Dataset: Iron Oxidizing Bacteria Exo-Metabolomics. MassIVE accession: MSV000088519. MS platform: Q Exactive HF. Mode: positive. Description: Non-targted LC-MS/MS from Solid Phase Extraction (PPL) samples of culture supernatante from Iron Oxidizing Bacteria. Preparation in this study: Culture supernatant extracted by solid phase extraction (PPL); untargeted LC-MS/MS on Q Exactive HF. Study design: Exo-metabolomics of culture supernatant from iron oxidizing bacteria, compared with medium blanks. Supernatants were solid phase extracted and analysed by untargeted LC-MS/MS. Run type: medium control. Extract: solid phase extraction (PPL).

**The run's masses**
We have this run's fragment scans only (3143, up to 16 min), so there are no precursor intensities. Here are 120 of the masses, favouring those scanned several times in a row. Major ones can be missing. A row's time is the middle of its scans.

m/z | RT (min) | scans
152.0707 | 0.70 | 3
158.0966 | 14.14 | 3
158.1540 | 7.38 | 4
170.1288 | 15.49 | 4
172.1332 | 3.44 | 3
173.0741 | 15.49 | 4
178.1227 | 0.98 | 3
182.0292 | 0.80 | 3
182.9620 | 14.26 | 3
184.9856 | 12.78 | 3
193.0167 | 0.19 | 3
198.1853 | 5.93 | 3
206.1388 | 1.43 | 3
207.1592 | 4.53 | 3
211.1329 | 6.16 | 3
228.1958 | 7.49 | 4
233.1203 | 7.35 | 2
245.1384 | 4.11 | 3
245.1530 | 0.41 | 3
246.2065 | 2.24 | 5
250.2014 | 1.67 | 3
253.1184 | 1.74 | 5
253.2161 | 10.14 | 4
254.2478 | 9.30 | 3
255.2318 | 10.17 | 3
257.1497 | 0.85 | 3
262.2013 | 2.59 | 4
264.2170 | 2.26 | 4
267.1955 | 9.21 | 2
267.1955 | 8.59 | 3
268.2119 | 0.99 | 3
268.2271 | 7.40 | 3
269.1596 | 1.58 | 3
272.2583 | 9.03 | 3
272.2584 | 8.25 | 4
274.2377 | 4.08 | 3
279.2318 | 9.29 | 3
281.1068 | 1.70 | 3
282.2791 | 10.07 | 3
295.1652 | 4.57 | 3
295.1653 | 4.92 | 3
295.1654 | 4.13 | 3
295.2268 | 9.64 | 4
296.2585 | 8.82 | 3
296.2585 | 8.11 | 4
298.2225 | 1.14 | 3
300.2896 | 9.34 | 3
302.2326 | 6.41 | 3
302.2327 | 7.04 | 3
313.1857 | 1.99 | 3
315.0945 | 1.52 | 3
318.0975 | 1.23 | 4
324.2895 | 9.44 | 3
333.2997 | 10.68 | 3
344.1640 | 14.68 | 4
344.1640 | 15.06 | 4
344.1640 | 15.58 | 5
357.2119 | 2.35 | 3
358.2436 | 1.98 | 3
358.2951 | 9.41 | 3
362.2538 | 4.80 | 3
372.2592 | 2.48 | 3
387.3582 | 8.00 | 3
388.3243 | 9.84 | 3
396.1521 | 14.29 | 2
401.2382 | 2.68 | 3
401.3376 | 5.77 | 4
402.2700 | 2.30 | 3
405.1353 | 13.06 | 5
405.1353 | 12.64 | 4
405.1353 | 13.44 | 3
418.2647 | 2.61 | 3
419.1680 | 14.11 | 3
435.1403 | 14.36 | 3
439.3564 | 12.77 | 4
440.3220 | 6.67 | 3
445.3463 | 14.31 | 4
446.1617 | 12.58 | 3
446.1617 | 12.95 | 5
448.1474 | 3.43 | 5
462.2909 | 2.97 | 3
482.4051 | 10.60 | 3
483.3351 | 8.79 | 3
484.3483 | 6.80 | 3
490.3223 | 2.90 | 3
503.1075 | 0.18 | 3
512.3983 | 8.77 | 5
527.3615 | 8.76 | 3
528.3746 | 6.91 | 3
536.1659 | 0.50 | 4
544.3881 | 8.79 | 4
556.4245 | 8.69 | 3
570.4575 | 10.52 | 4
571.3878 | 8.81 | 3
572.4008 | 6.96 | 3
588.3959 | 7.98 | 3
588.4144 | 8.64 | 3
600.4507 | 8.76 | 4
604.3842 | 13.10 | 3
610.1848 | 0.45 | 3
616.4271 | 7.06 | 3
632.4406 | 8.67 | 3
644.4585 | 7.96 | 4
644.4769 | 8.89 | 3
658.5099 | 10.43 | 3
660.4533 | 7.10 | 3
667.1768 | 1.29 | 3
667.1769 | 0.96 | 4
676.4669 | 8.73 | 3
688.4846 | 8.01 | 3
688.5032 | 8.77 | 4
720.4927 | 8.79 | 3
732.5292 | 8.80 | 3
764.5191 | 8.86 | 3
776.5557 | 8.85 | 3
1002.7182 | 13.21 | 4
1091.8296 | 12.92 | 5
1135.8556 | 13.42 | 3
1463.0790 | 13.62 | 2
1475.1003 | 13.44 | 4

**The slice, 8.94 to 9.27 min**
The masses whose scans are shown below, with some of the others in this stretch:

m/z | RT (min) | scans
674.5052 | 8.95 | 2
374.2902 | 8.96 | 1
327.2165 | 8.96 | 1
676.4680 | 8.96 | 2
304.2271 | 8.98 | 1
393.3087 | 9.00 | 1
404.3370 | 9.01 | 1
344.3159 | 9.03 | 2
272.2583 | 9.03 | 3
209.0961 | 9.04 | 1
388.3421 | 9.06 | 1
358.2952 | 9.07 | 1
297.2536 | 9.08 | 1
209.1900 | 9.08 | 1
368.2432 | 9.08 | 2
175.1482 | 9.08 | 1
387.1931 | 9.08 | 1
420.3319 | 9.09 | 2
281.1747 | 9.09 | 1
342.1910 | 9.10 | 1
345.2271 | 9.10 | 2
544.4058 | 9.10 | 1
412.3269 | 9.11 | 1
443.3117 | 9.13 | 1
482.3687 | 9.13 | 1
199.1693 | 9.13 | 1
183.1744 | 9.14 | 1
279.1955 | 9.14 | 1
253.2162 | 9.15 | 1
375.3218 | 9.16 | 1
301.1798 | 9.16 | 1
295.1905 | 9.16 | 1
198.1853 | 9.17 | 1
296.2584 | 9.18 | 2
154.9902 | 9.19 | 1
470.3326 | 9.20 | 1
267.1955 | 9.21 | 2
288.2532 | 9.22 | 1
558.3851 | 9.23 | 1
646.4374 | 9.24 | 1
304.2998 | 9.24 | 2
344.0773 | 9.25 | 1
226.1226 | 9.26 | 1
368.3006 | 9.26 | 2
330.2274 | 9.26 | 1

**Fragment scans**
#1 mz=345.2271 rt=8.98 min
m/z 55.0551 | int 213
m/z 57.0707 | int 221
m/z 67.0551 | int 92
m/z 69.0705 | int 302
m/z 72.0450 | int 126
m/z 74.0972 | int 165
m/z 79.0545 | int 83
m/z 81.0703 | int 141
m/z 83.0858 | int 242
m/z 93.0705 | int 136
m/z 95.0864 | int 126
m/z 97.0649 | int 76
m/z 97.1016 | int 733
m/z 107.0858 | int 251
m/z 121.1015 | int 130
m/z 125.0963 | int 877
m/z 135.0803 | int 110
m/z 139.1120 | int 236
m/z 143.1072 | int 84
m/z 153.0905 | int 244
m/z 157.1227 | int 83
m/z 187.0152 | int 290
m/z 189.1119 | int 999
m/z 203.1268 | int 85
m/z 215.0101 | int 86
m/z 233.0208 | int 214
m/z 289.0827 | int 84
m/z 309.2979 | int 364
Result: Ion C18H33O6+, likely [M+H]+ of C18H32O6; structure open.
Structure candidates for C18H32O6 [M+H]+, most likely first: O=C(O)CCCCCCCCOC(=O)CCCCCCCC(=O)O (in silico) 10%; CCCCCCC(CC(=O)O)OC(=O)CCCCCCCC(=O)O (in silico) 3%; not listed 87%
Assigned peaks: m/z 189.1119 C9H17O4+ (C9H16O2 lost); m/z 157.1227 C9H17O2+ (C9H16O4 lost); m/z 143.1072 C8H15O2+; m/z 139.1120 C9H15O+; m/z 135.0803 C9H11O+; m/z 125.0963 C8H13O+; m/z 121.1015 C9H13+; m/z 107.0858 C8H11+; m/z 97.1016 C7H13+; m/z 97.0649 C6H9O+; m/z 95.0864 C7H11+; m/z 93.0705 C7H9+; m/z 83.0858 C6H11+; m/z 81.0703 C6H9+; m/z 79.0545 C6H7+; m/z 69.0705 C5H9+; m/z 67.0551 C5H7+; m/z 57.0707 C4H9+; m/z 55.0551 C4H7+

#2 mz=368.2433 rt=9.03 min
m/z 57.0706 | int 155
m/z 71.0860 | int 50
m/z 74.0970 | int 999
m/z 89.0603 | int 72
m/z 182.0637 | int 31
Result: Best ion formula, uncertain: C20H34NO5+.
Assigned peaks: m/z 74.0970 C4H12N+; m/z 71.0860 C5H11+; m/z 57.0706 C4H9+

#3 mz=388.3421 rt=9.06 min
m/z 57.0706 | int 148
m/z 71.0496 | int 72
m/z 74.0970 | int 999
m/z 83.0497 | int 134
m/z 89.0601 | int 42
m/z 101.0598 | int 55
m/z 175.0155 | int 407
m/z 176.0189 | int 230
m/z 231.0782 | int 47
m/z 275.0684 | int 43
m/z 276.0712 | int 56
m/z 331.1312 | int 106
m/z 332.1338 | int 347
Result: Best ion formula, uncertain: C22H46NO4+.
Assigned peaks: m/z 101.0598 C5H9O2+; m/z 83.0497 C5H7O+; m/z 74.0970 C4H12N+; m/z 71.0496 C4H7O+; m/z 57.0706 C4H9+

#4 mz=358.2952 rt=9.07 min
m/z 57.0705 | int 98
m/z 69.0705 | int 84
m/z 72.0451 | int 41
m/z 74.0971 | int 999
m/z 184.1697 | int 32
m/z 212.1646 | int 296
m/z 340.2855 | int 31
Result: Best ion formula, uncertain: C20H40NO4+. Class: Fatty Acyls.
Assigned peaks: m/z 212.1646 C12H22NO2+ (C8H18O2 lost); m/z 74.0971 C4H12N+; m/z 72.0451 C3H6NO+; m/z 69.0705 C5H9+; m/z 57.0705 C4H9+

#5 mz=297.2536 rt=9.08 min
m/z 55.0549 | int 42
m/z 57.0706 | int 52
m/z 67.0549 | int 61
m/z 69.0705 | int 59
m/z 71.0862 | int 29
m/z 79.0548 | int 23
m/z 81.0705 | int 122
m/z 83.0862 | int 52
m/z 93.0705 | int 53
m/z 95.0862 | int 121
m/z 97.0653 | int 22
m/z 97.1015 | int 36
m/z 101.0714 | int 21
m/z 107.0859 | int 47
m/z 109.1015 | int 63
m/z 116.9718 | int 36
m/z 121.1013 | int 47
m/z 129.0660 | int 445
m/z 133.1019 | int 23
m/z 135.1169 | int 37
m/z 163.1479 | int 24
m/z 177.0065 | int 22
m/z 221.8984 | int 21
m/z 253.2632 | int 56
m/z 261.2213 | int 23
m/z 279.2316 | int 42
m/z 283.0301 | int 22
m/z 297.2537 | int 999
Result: Formula candidates: C17H33N2O2+, score 0.53. If C17H33N2O2+: peaks explained: 163.1479 C12H19+, 135.1169 C10H15+, 133.1019 C10H13+, 129.0660 C5H9N2O2+, 121.1013 C9H13+, 109.1015 C8H13+, 107.0859 C8H11+, 101.0714 C4H9N2O+, 97.1015 C7H13+, 97.0653 C6H9O+, 95.0862 C7H11+, 93.0705 C7H9+, 83.0862 C6H11+, 81.0705 C6H9+, 79.0548 C6H7+, 71.0862 C5H11+, 69.0705 C5H9+, 67.0549 C5H7+, 57.0706 C4H9+, 55.0549 C4H7+.

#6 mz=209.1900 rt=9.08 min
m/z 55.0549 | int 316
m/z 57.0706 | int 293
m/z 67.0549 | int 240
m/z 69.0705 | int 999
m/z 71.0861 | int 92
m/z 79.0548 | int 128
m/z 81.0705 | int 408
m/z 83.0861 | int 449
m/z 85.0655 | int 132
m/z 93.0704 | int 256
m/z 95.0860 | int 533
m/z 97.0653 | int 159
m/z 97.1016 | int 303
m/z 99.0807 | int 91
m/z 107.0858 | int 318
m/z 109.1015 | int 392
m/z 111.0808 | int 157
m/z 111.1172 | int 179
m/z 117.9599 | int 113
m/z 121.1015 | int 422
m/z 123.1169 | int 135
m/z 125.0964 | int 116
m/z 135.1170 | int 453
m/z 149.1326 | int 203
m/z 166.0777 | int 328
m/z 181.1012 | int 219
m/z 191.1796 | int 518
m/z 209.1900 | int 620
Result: Ion formula C14H25O+; adduct and structure open. Class: Fatty Acyls.
Assigned peaks: m/z 209.1900 C14H25O+ precursor; m/z 191.1796 C14H23+ (H2O lost); m/z 149.1326 C11H17+ (C3H8O lost); m/z 135.1170 C10H15+ (C4H10O lost); m/z 125.0964 C8H13O+ (C6H12 lost); m/z 123.1169 C9H15+ (C5H10O lost); m/z 121.1015 C9H13+ (C5H12O lost); m/z 111.1172 C8H15+ (C6H10O lost); m/z 111.0808 C7H11O+ (C7H14 lost); m/z 109.1015 C8H13+ (C6H12O lost); m/z 107.0858 C8H11+ (C6H14O lost); m/z 99.0807 C6H11O+ (C8H14 lost); m/z 97.1016 C7H13+ (C7H12O lost); m/z 97.0653 C6H9O+ (C8H16 lost); m/z 95.0860 C7H11+ (C7H14O lost); m/z 93.0704 C7H9+ (C7H16O lost); m/z 85.0655 C5H9O+ (C9H16 lost); m/z 83.0861 C6H11+ (C8H14O lost); m/z 81.0705 C6H9+ (C8H16O lost); m/z 79.0548 C6H7+ (C8H18O lost); m/z 71.0861 C5H11+ (C9H14O lost); m/z 69.0705 C5H9+ (C9H16O lost); m/z 67.0549 C5H7+ (C9H18O lost); m/z 57.0706 C4H9+ (C10H16O lost); m/z 55.0549 C4H7+ (C10H18O lost)

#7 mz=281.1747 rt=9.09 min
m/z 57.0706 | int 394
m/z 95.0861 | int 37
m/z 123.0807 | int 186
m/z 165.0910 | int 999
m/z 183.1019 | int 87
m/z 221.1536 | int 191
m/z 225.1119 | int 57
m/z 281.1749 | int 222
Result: Ion C16H25O4+, likely [M+H]+ of C16H24O4; structure open.
Assigned peaks: m/z 281.1749 C16H25O4+ precursor; m/z 221.1536 C14H21O2+ (C2H4O2 lost); m/z 183.1019 C10H15O3+ (C6H10O lost); m/z 165.0910 C10H13O2+ (C6H12O2 lost); m/z 123.0807 C8H11O+ (C8H14O3 lost); m/z 57.0706 C4H9+

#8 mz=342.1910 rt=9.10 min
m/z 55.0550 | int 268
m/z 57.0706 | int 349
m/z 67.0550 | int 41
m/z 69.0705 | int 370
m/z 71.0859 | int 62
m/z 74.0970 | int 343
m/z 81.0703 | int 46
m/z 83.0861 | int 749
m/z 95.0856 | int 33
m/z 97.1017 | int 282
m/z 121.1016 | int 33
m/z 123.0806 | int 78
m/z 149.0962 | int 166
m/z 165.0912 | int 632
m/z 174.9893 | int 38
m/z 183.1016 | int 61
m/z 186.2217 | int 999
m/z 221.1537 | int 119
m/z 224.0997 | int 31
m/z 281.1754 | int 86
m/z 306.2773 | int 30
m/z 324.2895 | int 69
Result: Ion C17H28NO6+, likely [M+H]+ of C17H27NO6; structure open.
Assigned peaks: m/z 281.1754 C16H25O4+ (CH3NO2 lost); m/z 221.1537 C14H21O2+ (C3H7NO4 lost); m/z 183.1016 C10H15O3+ (C7H13NO3 lost); m/z 165.0912 C10H13O2+ (C7H15NO4 lost); m/z 149.0962 C10H13O+ (C7H15NO5 lost); m/z 123.0806 C8H11O+; m/z 97.1017 C7H13+; m/z 83.0861 C6H11+; m/z 81.0703 C6H9+; m/z 74.0970 C4H12N+; m/z 71.0859 C5H11+; m/z 69.0705 C5H9+; m/z 67.0550 C5H7+; m/z 57.0706 C4H9+; m/z 55.0550 C4H7+

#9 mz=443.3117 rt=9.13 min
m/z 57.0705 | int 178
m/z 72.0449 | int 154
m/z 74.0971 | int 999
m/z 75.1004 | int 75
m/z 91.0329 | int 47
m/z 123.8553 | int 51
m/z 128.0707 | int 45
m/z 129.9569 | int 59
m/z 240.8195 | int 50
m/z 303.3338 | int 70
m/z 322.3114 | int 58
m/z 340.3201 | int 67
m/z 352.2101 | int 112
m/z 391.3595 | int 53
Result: Ion formula C23H43N2O6+; adduct and structure open. This ion alone may not settle the call.
Assigned peaks: m/z 322.3114 C21H40NO+ (C2H3NO5 lost); m/z 128.0707 C6H10NO2+; m/z 74.0971 C4H12N+; m/z 72.0449 C3H6NO+; m/z 57.0705 C4H9+

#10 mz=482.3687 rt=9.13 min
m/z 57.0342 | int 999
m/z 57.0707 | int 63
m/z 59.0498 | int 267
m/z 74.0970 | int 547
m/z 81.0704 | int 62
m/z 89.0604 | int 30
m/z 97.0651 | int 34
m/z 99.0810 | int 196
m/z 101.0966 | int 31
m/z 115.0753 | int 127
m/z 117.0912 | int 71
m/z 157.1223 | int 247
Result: Best ion formula, uncertain: C24H52NO8+. Class: Organooxygen compounds.
Assigned peaks: m/z 157.1223 C9H17O2+; m/z 117.0912 C6H13O2+; m/z 115.0753 C6H11O2+; m/z 99.0810 C6H11O+; m/z 81.0704 C6H9+; m/z 59.0498 C3H7O+; m/z 57.0707 C4H9+; m/z 57.0342 C3H5O+

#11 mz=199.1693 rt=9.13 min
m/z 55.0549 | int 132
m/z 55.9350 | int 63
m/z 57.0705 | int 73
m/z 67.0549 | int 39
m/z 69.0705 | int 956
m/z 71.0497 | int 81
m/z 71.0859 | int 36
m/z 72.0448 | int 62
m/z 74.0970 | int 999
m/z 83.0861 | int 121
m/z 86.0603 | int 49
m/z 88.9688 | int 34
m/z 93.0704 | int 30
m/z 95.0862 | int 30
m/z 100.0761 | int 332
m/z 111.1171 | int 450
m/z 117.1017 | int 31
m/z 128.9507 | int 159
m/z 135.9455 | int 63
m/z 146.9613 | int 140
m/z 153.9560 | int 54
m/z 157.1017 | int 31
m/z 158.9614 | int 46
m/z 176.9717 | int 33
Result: Best ion formula, uncertain: C12H23O2+. The call may need more than this one scan.
Assigned peaks: m/z 111.1171 C8H15+ (C4H8O2 lost); m/z 83.0861 C6H11+ (C6H12O2 lost); m/z 71.0497 C4H7O+ (C8H16O lost); m/z 69.0705 C5H9+ (C7H14O2 lost); m/z 57.0705 C4H9+ (C8H14O2 lost); m/z 55.0549 C4H7+ (C8H16O2 lost)

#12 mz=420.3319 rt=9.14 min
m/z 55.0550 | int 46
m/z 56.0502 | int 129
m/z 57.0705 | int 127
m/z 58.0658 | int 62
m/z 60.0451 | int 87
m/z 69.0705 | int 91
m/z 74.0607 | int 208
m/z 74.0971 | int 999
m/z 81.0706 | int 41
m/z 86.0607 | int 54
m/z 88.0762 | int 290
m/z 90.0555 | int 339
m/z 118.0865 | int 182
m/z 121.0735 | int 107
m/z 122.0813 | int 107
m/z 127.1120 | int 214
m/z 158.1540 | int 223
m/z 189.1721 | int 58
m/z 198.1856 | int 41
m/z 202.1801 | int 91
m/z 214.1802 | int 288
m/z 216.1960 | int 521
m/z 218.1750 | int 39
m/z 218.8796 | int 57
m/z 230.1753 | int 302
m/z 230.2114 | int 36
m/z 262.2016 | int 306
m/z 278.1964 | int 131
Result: Ion formula C22H46NO6+; adduct and structure open.
Assigned peaks: m/z 278.1964 C13H28NO5+ (C9H18O lost); m/z 262.2016 C13H28NO4+ (C9H18O2 lost); m/z 230.1753 C12H24NO3+ (C10H22O3 lost); m/z 216.1960 C12H26NO2+; m/z 214.1802 C12H24NO2+; m/z 202.1801 C11H24NO2+; m/z 198.1856 C12H24NO+; m/z 158.1540 C9H20NO+; m/z 127.1120 C8H15O+; m/z 122.0813 C4H12NO3+; m/z 118.0865 C5H12NO2+; m/z 90.0555 C3H8NO2+; m/z 88.0762 C4H10NO+; m/z 86.0607 C4H8NO+; m/z 81.0706 C6H9+; m/z 74.0971 C4H12N+; m/z 74.0607 C3H8NO+; m/z 69.0705 C5H9+; m/z 60.0451 C2H6NO+; m/z 58.0658 C3H8N+; m/z 57.0705 C4H9+; m/z 56.0502 C3H6N+; m/z 55.0550 C4H7+

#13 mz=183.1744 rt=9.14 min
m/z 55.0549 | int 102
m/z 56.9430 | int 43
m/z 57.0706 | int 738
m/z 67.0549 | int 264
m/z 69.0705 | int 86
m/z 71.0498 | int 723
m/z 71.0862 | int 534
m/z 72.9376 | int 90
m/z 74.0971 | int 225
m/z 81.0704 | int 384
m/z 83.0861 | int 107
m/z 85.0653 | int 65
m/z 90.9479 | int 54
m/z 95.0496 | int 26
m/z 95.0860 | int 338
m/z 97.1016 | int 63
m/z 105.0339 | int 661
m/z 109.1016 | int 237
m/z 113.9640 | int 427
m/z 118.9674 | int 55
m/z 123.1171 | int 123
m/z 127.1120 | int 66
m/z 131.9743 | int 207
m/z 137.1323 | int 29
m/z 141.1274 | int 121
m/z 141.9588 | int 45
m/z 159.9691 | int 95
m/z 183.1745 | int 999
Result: Ion formula C12H23O+; adduct and structure open.
Assigned peaks: m/z 183.1745 C12H23O+ precursor; m/z 141.1274 C9H17O+ (C3H6 lost); m/z 127.1120 C8H15O+ (C4H8 lost); m/z 123.1171 C9H15+ (C3H8O lost); m/z 109.1016 C8H13+ (C4H10O lost); m/z 97.1016 C7H13+ (C5H10O lost); m/z 95.0860 C7H11+ (C5H12O lost); m/z 85.0653 C5H9O+ (C7H14 lost); m/z 83.0861 C6H11+ (C6H12O lost); m/z 81.0704 C6H9+ (C6H14O lost); m/z 71.0862 C5H11+ (C7H12O lost); m/z 71.0498 C4H7O+ (C8H16 lost); m/z 69.0705 C5H9+ (C7H14O lost); m/z 67.0549 C5H7+ (C7H16O lost); m/z 57.0706 C4H9+ (C8H14O lost); m/z 55.0549 C4H7+ (C8H16O lost)

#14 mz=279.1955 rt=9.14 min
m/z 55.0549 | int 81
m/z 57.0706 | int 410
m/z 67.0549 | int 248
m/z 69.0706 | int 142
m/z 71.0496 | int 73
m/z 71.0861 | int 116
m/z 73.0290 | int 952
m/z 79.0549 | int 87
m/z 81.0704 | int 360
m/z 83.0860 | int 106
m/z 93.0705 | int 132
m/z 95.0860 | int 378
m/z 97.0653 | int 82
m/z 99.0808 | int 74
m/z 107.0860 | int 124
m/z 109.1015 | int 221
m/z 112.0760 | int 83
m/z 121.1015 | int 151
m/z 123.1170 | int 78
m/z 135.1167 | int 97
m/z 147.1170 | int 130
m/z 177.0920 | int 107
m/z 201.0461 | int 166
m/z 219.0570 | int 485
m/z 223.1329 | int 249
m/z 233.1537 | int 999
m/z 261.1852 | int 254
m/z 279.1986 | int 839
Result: Losses from the precursor: H2O to 261.1852, C2H6O to 233.1537, C4H8 to 223.1329. Small ions: 147.1170 C11H15+, 123.1170 C9H15+, 121.1015 C9H13+, 109.1015 C8H13+, 107.0860 C8H11+, 99.0808 C6H11O+, 97.0653 C6H9O+, 95.0860 C7H11+, 93.0705 C7H9+, 83.0860 C6H11+, 81.0704 C6H9+, 79.0549 C6H7+, 73.0290 C3H5O2+, 71.0861 C5H11+, 71.0496 C4H7O+, 67.0549 C5H7+, 55.0549 C4H7+.

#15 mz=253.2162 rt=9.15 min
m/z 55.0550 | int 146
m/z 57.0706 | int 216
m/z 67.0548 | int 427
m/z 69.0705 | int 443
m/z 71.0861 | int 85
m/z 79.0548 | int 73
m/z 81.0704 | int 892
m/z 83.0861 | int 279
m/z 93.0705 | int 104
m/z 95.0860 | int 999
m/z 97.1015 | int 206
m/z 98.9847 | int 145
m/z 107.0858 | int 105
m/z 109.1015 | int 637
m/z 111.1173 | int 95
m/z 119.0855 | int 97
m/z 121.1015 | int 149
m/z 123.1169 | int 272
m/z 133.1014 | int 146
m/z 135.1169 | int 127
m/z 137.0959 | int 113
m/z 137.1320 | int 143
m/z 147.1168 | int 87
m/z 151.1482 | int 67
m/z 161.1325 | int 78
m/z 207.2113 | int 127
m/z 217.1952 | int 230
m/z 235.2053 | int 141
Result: Ion formula C16H29O2+; adduct and structure open. Class: Fatty Acyls.
Assigned peaks: m/z 217.1952 C16H25+ (2 H2O lost); m/z 207.2113 C15H27+ (CH2O2 lost); m/z 151.1482 C11H19+ (C5H10O2 lost); m/z 137.1320 C10H17+ (C6H12O2 lost); m/z 137.0959 C9H13O+ (C7H16O lost); m/z 135.1169 C10H15+ (C6H14O2 lost); m/z 133.1014 C10H13+; m/z 123.1169 C9H15+ (C7H14O2 lost); m/z 121.1015 C9H13+ (C7H16O2 lost); m/z 119.0855 C9H11+; m/z 111.1173 C8H15+ (C8H14O2 lost); m/z 109.1015 C8H13+ (C8H16O2 lost); m/z 107.0858 C8H11+ (C8H18O2 lost); m/z 97.1015 C7H13+ (C9H16O2 lost); m/z 95.0860 C7H11+ (C9H18O2 lost); m/z 93.0705 C7H9+ (C9H20O2 lost); m/z 83.0861 C6H11+ (C10H18O2 lost); m/z 81.0704 C6H9+ (C10H20O2 lost); m/z 79.0548 C6H7+ (C10H22O2 lost); m/z 71.0861 C5H11+ (C11H18O2 lost); m/z 69.0705 C5H9+ (C11H20O2 lost); m/z 67.0548 C5H7+ (C11H22O2 lost); m/z 57.0706 C4H9+ (C12H20O2 lost); m/z 55.0550 C4H7+ (C12H22O2 lost)

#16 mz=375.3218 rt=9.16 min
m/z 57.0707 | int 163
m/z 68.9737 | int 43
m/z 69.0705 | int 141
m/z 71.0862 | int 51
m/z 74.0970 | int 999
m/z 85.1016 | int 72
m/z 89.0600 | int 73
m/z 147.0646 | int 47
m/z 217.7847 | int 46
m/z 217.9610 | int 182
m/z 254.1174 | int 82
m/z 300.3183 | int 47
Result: Formula candidates: C20H43N2O4+, score 0.63. If C20H43N2O4+: assigned ions: 85.1016 C6H13+, 74.0970 C4H12N+, 71.0862 C5H11+, 69.0705 C5H9+, 57.0707 C4H9+.

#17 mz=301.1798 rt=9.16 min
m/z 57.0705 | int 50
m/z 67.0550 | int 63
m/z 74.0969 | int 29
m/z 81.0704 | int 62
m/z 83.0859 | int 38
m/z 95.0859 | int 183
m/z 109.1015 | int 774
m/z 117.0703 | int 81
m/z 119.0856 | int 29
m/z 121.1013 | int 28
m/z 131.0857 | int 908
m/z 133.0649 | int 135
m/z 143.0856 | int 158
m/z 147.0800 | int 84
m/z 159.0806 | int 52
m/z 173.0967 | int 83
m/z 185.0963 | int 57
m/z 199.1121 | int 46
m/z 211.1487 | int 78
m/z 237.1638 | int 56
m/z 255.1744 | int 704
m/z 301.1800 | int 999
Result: Ion C19H25O3+, likely [M+H]+ of C19H24O3; structure open. Class: Prenol lipids.
Structure candidates for C19H24O3 [M+H]+, most likely first: Angustanoic acid G, CC(=O)c1ccc2c(c1)CCC1C(C)(C(=O)O)CCCC21C 49%; not listed 51%
Assigned peaks: m/z 301.1800 C19H25O3+ precursor; m/z 255.1744 C18H23O+ (CH2O2 lost); m/z 237.1638 C18H21+ (CH2O2 + H2O lost); m/z 211.1487 C16H19+ (C3H6O3 lost); m/z 199.1121 C14H15O+ (C5H10O2 lost); m/z 185.0963 C13H13O+ (C6H12O2 lost); m/z 173.0967 C12H13O+ (C7H12O2 lost); m/z 159.0806 C11H11O+ (C8H14O2 lost); m/z 147.0800 C10H11O+ (C9H14O2 lost); m/z 143.0856 C11H11+ (C8H14O3 lost); m/z 133.0649 C9H9O+ (C10H16O2 lost); m/z 131.0857 C10H11+ (C9H14O3 lost); m/z 117.0703 C9H9+ (C10H16O3 lost); m/z 109.1015 C8H13+ (C11H12O3 lost); m/z 95.0859 C7H11+; m/z 83.0859 C6H11+; m/z 81.0704 C6H9+; m/z 67.0550 C5H7+; m/z 57.0705 C4H9+

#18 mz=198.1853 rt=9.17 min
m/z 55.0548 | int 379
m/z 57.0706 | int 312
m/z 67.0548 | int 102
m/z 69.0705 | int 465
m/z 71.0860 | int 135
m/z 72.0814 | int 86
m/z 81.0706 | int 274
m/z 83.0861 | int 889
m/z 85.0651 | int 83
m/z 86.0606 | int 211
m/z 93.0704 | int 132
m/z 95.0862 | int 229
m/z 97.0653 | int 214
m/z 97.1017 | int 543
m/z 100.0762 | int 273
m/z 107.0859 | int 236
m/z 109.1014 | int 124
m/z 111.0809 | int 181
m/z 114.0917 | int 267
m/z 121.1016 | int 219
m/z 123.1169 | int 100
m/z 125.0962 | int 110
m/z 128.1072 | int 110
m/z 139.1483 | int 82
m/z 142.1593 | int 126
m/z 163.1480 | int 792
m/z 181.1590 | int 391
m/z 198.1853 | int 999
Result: Ion formula C12H24NO+; adduct and structure open. Class: Fatty Acyls.
Assigned peaks: m/z 198.1853 C12H24NO+ precursor; m/z 181.1590 C12H21O+ (NH3 lost); m/z 163.1480 C12H19+ (H2O + NH3 lost); m/z 142.1593 C9H20N+ (C3H4O lost); m/z 139.1483 C10H19+ (C2H5NO lost); m/z 128.1072 C7H14NO+ (C5H10 lost); m/z 125.0962 C8H13O+ (C4H11N lost); m/z 123.1169 C9H15+ (C3H9NO lost); m/z 121.1016 C9H13+; m/z 114.0917 C6H12NO+ (C6H12 lost); m/z 111.0809 C7H11O+ (C5H13N lost); m/z 109.1014 C8H13+ (C4H11NO lost); m/z 107.0859 C8H11+; m/z 100.0762 C5H10NO+ (C7H14 lost); m/z 97.1017 C7H13+ (C5H11NO lost); m/z 97.0653 C6H9O+ (C6H15N lost); m/z 95.0862 C7H11+ (C5H13NO lost); m/z 93.0704 C7H9+; m/z 86.0606 C4H8NO+ (C8H16 lost); m/z 85.0651 C5H9O+ (C7H15N lost); m/z 83.0861 C6H11+ (C6H13NO lost); m/z 81.0706 C6H9+ (C6H15NO lost); m/z 72.0814 C4H10N+ (C8H14O lost); m/z 71.0860 C5H11+ (C7H13NO lost); m/z 69.0705 C5H9+ (C7H15NO lost); m/z 67.0548 C5H7+ (C7H17NO lost); m/z 57.0706 C4H9+ (C8H15NO lost); m/z 55.0548 C4H7+ (C8H17NO lost)

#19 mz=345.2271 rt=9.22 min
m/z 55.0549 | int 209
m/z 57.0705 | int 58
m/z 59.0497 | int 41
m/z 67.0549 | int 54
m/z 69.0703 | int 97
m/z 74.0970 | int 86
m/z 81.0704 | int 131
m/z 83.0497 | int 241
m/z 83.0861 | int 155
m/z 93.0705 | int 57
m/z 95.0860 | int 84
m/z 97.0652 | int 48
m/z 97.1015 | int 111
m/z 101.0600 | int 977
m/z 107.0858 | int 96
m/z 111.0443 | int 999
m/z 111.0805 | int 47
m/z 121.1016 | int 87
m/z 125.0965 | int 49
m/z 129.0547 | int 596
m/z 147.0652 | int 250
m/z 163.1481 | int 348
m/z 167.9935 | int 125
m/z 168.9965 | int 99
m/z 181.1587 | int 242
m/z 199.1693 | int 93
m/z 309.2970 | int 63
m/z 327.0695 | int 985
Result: Ion C18H33O6+, likely [M+H]+ of C18H32O6; structure open.
Structure candidates for C18H32O6 [M+H]+, most likely first: O=C(O)CCCCCCCCCCCOC(=O)CCCCC(=O)O (in silico) 12%; not listed 88%
Assigned peaks: m/z 199.1693 C12H23O2+ (C6H10O4 lost); m/z 181.1587 C12H21O+ (C6H12O5 lost); m/z 163.1481 C12H19+ (C6H14O6 lost); m/z 147.0652 C6H11O4+ (C12H22O2 lost); m/z 129.0547 C6H9O3+; m/z 125.0965 C8H13O+; m/z 121.1016 C9H13+; m/z 111.0805 C7H11O+; m/z 111.0443 C6H7O2+; m/z 107.0858 C8H11+; m/z 101.0600 C5H9O2+; m/z 97.1015 C7H13+; m/z 97.0652 C6H9O+; m/z 95.0860 C7H11+; m/z 93.0705 C7H9+; m/z 83.0861 C6H11+; m/z 83.0497 C5H7O+; m/z 81.0704 C6H9+; m/z 69.0703 C5H9+; m/z 67.0549 C5H7+; m/z 59.0497 C3H7O+; m/z 57.0705 C4H9+; m/z 55.0549 C4H7+

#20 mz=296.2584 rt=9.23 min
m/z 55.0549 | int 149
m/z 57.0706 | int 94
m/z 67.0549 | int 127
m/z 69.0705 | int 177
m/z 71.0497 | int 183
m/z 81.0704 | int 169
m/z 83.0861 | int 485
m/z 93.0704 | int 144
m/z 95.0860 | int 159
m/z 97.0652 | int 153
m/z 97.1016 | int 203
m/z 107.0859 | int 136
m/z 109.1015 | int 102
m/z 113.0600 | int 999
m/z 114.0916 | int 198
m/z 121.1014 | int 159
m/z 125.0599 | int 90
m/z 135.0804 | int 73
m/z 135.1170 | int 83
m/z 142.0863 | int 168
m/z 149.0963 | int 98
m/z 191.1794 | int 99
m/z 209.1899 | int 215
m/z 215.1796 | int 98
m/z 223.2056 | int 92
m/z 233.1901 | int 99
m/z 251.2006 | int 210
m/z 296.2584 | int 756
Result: Ion formula C18H34NO2+; adduct and structure open.
Assigned peaks: m/z 296.2584 C18H34NO2+ precursor; m/z 251.2006 C16H27O2+ (C2H7N lost); m/z 233.1901 C16H25O+; m/z 223.2056 C15H27O+ (C3H7NO lost); m/z 215.1796 C16H23+; m/z 209.1899 C14H25O+ (C4H9NO lost); m/z 191.1794 C14H23+ (C4H11NO2 lost); m/z 149.0963 C10H13O+; m/z 142.0863 C7H12NO2+ (C11H22 lost); m/z 135.1170 C10H15+ (C8H19NO2 lost); m/z 135.0804 C9H11O+; m/z 125.0599 C7H9O2+ (C11H25N lost); m/z 121.1014 C9H13+ (C9H21NO2 lost); m/z 114.0916 C6H12NO+ (C12H22O lost); m/z 113.0600 C6H9O2+ (C12H25N lost); m/z 109.1015 C8H13+ (C10H21NO2 lost); m/z 107.0859 C8H11+ (C10H23NO2 lost); m/z 97.1016 C7H13+ (C11H21NO2 lost); m/z 97.0652 C6H9O+ (C12H25NO lost); m/z 95.0860 C7H11+; m/z 93.0704 C7H9+; m/z 83.0861 C6H11+; m/z 81.0704 C6H9+; m/z 71.0497 C4H7O+; m/z 69.0705 C5H9+; m/z 67.0549 C5H7+; m/z 57.0706 C4H9+; m/z 55.0549 C4H7+

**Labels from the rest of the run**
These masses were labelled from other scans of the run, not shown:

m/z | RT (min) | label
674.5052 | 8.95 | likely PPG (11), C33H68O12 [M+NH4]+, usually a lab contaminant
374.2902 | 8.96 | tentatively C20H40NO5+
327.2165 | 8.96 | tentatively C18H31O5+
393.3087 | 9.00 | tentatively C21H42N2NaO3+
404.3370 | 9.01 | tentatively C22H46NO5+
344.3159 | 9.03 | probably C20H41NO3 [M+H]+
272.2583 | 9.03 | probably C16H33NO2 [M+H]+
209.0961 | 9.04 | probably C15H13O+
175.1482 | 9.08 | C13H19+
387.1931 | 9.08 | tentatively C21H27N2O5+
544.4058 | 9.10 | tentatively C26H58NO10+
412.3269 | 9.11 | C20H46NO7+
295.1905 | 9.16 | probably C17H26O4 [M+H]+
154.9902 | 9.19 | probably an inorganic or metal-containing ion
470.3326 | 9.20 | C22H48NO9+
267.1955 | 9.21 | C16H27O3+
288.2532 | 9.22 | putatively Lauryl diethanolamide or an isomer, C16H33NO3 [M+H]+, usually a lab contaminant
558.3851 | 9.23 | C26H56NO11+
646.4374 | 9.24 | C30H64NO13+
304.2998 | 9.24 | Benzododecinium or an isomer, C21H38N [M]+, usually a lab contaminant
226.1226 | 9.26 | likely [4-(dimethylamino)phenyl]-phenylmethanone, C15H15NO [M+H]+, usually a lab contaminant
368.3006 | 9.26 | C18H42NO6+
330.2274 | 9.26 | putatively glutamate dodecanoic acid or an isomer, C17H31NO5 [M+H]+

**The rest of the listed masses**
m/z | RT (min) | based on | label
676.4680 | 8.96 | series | likely an ethoxylated polymer, one of a series 44.026 Da apart in neutral mass
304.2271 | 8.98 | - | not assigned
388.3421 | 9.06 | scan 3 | tentatively C22H46NO4+
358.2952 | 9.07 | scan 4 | tentatively C20H40NO4+
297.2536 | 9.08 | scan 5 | not assigned
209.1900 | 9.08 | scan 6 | C14H25O+
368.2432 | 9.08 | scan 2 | tentatively C20H34NO5+
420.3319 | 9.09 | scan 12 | C22H46NO6+
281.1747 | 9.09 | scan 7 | probably C16H24O4 [M+H]+
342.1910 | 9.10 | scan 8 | probably C17H27NO6 [M+H]+
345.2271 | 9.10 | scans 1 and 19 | probably C18H32O6 [M+H]+
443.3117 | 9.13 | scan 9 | probably C23H43N2O6+
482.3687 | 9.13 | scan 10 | tentatively C24H52NO8+
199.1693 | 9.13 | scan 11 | tentatively C12H23O2+
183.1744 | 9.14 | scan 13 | C12H23O+
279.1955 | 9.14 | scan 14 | not assigned
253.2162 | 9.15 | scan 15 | C16H29O2+
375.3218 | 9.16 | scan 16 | not assigned
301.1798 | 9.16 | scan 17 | probably C19H24O3 [M+H]+
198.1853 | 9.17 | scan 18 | C12H24NO+
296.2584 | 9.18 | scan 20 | C18H34NO2+
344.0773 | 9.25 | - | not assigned